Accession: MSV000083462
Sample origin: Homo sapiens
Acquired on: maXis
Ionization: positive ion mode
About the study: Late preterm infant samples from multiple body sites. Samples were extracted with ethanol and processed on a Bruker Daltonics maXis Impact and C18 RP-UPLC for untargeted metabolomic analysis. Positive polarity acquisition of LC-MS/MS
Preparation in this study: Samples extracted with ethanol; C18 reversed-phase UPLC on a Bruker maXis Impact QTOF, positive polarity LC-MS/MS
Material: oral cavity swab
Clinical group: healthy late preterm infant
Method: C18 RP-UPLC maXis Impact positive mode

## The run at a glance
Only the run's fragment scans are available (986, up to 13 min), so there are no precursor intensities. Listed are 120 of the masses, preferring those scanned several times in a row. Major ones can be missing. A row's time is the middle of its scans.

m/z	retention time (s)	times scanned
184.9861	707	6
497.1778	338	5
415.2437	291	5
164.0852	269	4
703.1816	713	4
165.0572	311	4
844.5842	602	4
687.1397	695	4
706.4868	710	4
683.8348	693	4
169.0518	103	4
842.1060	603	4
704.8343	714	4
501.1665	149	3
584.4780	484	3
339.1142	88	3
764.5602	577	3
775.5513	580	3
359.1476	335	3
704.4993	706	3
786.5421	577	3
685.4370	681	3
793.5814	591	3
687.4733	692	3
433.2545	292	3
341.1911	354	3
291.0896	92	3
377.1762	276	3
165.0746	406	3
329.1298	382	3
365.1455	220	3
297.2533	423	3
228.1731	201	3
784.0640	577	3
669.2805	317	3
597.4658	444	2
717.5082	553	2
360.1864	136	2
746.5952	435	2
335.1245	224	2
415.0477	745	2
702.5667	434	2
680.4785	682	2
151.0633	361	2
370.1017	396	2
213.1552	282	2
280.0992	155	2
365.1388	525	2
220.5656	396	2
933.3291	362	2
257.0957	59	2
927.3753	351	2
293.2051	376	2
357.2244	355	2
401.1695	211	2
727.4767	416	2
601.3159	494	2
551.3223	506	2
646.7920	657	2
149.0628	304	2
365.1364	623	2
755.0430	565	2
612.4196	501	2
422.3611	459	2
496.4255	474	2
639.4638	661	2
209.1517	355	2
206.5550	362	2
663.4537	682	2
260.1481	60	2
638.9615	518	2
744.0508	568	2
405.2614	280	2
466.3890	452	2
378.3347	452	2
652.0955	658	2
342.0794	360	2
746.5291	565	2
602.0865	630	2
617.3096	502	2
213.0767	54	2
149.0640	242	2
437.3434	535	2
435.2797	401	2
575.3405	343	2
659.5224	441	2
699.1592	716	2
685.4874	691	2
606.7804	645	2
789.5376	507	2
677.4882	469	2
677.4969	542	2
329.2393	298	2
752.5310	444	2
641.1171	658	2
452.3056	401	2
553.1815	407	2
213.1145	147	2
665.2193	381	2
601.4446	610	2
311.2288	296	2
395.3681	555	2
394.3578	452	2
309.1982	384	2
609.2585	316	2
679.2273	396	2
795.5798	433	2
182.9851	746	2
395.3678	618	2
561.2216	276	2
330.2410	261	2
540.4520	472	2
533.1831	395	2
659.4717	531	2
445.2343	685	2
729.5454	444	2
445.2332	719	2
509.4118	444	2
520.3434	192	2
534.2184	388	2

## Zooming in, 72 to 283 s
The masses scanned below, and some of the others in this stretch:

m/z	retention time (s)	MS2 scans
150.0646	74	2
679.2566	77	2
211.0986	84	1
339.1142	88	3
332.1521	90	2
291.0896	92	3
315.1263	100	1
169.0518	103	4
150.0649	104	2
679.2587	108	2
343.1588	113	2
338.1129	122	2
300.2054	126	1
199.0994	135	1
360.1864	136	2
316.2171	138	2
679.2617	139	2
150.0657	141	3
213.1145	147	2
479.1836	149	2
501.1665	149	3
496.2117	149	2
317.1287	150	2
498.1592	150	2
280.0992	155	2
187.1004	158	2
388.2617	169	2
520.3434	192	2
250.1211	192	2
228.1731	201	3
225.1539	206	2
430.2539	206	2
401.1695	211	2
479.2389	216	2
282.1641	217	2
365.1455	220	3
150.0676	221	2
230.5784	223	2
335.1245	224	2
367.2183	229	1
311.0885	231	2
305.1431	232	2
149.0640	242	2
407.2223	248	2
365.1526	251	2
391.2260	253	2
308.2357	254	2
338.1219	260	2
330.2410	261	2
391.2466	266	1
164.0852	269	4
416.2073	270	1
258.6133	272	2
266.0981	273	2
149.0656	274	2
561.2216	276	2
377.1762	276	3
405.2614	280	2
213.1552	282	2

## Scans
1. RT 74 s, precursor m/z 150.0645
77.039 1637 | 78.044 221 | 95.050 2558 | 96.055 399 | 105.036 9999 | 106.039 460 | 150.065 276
Best ion formula, uncertain: C7H8N3O+. A better scan would help confirm this. Much of the strong signal is not assigned to this ion.

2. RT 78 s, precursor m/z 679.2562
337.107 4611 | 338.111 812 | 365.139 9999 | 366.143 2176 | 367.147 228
Candidate ion formulas, none certain: C28H43N2O17+ 0.08.

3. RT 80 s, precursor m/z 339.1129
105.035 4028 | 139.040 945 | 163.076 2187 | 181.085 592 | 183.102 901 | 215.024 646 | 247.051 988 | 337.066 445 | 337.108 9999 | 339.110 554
Tentatively Diethylene glycol dibenzoate, O=C(OCCOCCOC(=O)c1ccccc1)c1ccccc1 (C18H18O5, [M+Na]+). What was isolated is the M+2 isotope of that ion.

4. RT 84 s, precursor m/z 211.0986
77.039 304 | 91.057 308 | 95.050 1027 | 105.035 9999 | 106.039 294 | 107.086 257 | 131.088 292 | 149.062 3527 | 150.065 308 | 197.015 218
Likely 2-(2-Hydroxyethoxy)ethyl benzoate, O=C(OCCOCCO)c1ccccc1 (C11H14O4, [M+H]+). Class: Benzene and substituted derivatives.
Peak formulas, by exact mass:
- 105.035 C7H5O+ benzoyl
- 95.050 C6H7O+
Ranked candidates for C11H14O4 [M+H]+:
- 2-(2-Hydroxyethoxy)ethyl benzoate, O=C(OCCOCCO)c1ccccc1 74%
- other 26%

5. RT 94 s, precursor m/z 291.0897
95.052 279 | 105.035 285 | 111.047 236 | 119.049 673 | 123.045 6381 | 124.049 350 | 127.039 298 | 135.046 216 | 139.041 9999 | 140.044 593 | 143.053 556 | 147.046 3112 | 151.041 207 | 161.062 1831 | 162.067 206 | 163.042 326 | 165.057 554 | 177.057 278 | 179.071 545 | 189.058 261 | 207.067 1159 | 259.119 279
Likely epicatechin, Oc1cc(O)c2c(c1)OC(c1ccc(O)c(O)c1)C(O)C2 (C15H14O6, [M+H]+). Class: Flavonoids.
Peak formulas, by exact mass:
- 207.067 C11H11O4+ (loss of C4H4O2)
- 179.071 C10H11O3+
- 165.057 C9H9O3+
- 161.062 C10H9O2+
- 147.046 C9H7O2+
- 139.041 C7H7O3+
- 123.045 C7H7O2+
- 119.049 C8H7O+
Ranked candidates for C15H14O6 [M+H]+:
- epicatechin, Oc1cc(O)c2c(c1)OC(c1ccc(O)c(O)c1)C(O)C2 82%
- other 18%

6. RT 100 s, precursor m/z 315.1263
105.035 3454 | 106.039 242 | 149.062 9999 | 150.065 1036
[M+H]+ of C18H18O5; probably Diethylene glycol dibenzoate, O=C(OCCOCCOC(=O)c1ccccc1)c1ccccc1 or a near isomer.
Peak formulas, by exact mass:
- 149.062 C9H9O2+
- 105.035 C7H5O+
Ranked candidates for C18H18O5 [M+H]+:
- Diethylene glycol dibenzoate, O=C(OCCOCCOC(=O)c1ccccc1)c1ccccc1 48%
- other 52%

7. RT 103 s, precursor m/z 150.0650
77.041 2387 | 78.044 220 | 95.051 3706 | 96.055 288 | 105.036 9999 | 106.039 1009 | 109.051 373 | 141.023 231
Best ion formula, uncertain: C9H9O2+. What was isolated is the M+1 isotope of that ion.

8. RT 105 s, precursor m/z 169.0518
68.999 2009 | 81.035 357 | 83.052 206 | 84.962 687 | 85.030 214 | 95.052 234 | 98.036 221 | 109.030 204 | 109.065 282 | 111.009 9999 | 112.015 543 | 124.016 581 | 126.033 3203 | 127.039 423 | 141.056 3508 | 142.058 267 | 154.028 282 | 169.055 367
Tentatively 2,6-Dimethoxyquinone, COC1=CC(=O)C=C(OC)C1=O (C8H8O4, [M+H]+). Class: Organooxygen compounds.
Peak formulas, by exact mass:
- 141.056 C7H9O3+ (loss of CO)
- 111.009 C5H3O3+ (loss of C3H6O)
Ranked candidates for C8H8O4 [M+H]+:
- 2,6-Dimethoxyquinone, COC1=CC(=O)C=C(OC)C1=O 60%
- 2,5-Dimethoxy-1,4-benzoquinone, COC1=CC(=O)C(OC)=CC1=O 14%
- 4,5-dimethoxycyclohexa-3,5-diene-1,2-dione, COC1=CC(=O)C(=O)C=C1OC 5%
- 3,5-dimethoxycyclohexa-3,5-diene-1,2-dione, COC1=CC(=O)C(=O)C(OC)=C1 4%
- other 17%

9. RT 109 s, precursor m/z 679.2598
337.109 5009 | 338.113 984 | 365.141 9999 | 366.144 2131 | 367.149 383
Candidate ion formulas, none certain: C33H43O15+ 0.50.

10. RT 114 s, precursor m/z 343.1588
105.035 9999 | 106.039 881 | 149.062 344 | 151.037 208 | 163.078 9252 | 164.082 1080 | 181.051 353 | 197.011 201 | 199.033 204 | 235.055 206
Best ion formula, uncertain: C20H23O5+. A better scan would help confirm this.

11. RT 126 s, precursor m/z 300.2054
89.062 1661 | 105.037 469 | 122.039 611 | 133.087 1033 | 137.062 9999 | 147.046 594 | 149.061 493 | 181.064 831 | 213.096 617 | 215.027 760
Best ion formula, uncertain: C12H30NO7+. A better scan would help confirm this. Much of the strong signal is not assigned to this ion.

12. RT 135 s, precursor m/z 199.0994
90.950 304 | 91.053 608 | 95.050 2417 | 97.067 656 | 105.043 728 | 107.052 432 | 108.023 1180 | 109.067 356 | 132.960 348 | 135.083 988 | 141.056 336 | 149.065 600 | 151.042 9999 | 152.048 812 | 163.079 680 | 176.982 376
Candidate ion formulas, none certain: C11H11N4+ 0.16.

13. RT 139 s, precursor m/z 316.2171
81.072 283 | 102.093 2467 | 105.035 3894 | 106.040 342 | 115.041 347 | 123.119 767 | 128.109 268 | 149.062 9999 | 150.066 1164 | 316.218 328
Small ions: 123.119 C9H15+, 102.093 C5H12NO+.

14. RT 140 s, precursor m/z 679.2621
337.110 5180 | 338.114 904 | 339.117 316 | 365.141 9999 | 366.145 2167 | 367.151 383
Candidate ion formulas, none certain: C33H43O15+ 0.38.

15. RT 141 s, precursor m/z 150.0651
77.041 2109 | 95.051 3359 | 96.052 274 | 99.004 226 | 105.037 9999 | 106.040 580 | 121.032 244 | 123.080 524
Best ion formula, uncertain: C7H8N3O+. A better scan would help confirm this. Much of the strong signal is not assigned to this ion.

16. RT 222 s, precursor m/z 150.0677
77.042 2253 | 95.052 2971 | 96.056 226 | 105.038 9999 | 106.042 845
Best ion formula, uncertain: C7H8N3O+. A better scan would help confirm this. Much of the strong signal is not assigned to this ion.

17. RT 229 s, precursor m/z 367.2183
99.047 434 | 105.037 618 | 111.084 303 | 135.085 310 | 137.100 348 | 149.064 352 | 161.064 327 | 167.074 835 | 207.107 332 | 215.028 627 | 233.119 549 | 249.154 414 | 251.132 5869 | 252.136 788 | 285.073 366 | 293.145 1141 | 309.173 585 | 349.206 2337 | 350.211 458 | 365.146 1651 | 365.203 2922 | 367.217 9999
Precursor loses H2O to 349.206. Candidate ion formulas, none certain: C16H36N2O3PS+ 0.14.

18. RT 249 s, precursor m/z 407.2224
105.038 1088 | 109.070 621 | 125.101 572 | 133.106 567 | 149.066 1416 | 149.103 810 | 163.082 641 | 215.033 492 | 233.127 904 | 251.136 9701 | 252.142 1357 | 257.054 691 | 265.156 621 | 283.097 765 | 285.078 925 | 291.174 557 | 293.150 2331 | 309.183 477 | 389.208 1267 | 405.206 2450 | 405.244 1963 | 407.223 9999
Candidate ion formulas, none certain: C18H35N2O6S+ 0.16.

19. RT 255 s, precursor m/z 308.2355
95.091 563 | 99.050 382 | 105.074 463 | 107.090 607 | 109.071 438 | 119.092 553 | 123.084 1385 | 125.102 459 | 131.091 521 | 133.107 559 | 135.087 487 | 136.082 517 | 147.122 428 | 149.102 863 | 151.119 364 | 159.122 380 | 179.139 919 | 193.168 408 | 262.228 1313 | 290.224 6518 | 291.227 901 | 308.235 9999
Precursor loses H2O to 290.224, CH2O2 to 262.228. Candidate ion formulas, none certain: C17H30N3O2+ 0.29.

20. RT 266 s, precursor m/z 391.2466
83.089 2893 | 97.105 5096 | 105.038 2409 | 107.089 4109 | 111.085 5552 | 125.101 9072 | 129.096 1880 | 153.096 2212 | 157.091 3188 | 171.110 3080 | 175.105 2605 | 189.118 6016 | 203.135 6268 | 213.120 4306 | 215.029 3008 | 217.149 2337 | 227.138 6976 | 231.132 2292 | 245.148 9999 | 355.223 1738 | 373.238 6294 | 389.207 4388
Best ion formula, uncertain: C21H36NaO5+. Another ion of the same compound would help confirm this. Much of the strong signal is not assigned to this ion.

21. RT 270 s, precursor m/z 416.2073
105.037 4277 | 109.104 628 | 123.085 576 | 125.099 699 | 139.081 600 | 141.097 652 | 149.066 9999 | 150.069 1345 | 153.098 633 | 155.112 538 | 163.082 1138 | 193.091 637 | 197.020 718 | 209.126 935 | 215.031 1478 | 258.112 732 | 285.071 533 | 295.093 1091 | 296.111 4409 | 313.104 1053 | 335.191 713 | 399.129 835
Best ion formula, uncertain: C23H30NO6+. Another ion of the same compound would help confirm this. Much of the strong signal is not assigned to this ion.

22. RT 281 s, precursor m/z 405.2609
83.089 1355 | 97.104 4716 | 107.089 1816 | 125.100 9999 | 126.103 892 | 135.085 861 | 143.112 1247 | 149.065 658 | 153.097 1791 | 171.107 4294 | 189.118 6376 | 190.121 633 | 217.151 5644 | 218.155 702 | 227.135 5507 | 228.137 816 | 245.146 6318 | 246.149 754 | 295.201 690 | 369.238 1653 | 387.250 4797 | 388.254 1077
Precursor loses H2O to 387.250, 2 H2O to 369.238.

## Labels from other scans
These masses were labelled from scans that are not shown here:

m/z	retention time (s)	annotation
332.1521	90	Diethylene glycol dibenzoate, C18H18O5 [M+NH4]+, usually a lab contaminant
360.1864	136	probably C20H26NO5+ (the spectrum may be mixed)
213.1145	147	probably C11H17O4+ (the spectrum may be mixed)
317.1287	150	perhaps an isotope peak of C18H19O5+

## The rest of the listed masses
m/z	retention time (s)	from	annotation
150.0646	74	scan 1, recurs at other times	tentatively C7H8N3O+ (the spectrum may be mixed) (perhaps background, or a peak's tail)
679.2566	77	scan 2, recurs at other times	unassigned (perhaps background, or a peak's tail)
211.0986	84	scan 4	likely 2-(2-Hydroxyethoxy)ethyl benzoate, C11H14O4 [M+H]+, usually a lab contaminant
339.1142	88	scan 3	perhaps an isotope peak of C18H18NaO5+
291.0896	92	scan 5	likely epicatechin, C15H14O6 [M+H]+
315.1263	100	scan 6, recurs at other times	likely Diethylene glycol dibenzoate or an isomer, C18H18O5 [M+H]+, usually a lab contaminant (perhaps background, or a peak's tail)
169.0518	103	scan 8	tentatively 2,6-Dimethoxyquinone, C8H8O4 [M+H]+
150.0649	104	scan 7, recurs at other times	perhaps an isotope peak of C9H9O2+ (perhaps background, or a peak's tail)
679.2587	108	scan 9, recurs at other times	unassigned (perhaps background, or a peak's tail)
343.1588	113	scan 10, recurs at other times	tentatively C20H23O5+ (perhaps background, or a peak's tail)
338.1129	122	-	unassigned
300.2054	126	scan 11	tentatively C12H30NO7+ (the spectrum may be mixed)
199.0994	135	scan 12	unassigned
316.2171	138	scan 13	unassigned
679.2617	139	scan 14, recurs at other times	unassigned (perhaps background, or a peak's tail)
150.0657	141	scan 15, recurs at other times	tentatively C7H8N3O+ (the spectrum may be mixed) (perhaps background, or a peak's tail)
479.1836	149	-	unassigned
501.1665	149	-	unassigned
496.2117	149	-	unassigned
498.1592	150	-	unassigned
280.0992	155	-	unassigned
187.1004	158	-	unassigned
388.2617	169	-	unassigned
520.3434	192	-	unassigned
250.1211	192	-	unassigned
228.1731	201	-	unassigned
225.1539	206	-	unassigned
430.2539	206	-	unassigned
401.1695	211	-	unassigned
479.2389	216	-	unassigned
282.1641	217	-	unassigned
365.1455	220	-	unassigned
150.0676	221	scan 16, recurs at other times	tentatively C7H8N3O+ (the spectrum may be mixed) (perhaps background, or a peak's tail)
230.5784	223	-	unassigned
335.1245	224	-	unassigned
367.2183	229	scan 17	unassigned
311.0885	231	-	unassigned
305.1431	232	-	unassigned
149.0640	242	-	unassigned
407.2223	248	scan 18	unassigned
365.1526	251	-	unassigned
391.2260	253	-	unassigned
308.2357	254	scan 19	unassigned
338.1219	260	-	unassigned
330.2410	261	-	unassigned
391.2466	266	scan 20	tentatively C21H36NaO5+ (the spectrum may be mixed)
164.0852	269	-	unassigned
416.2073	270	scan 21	tentatively C23H30NO6+ (the spectrum may be mixed)
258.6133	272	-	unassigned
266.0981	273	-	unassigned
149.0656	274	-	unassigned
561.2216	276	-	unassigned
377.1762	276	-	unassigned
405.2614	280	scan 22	unassigned
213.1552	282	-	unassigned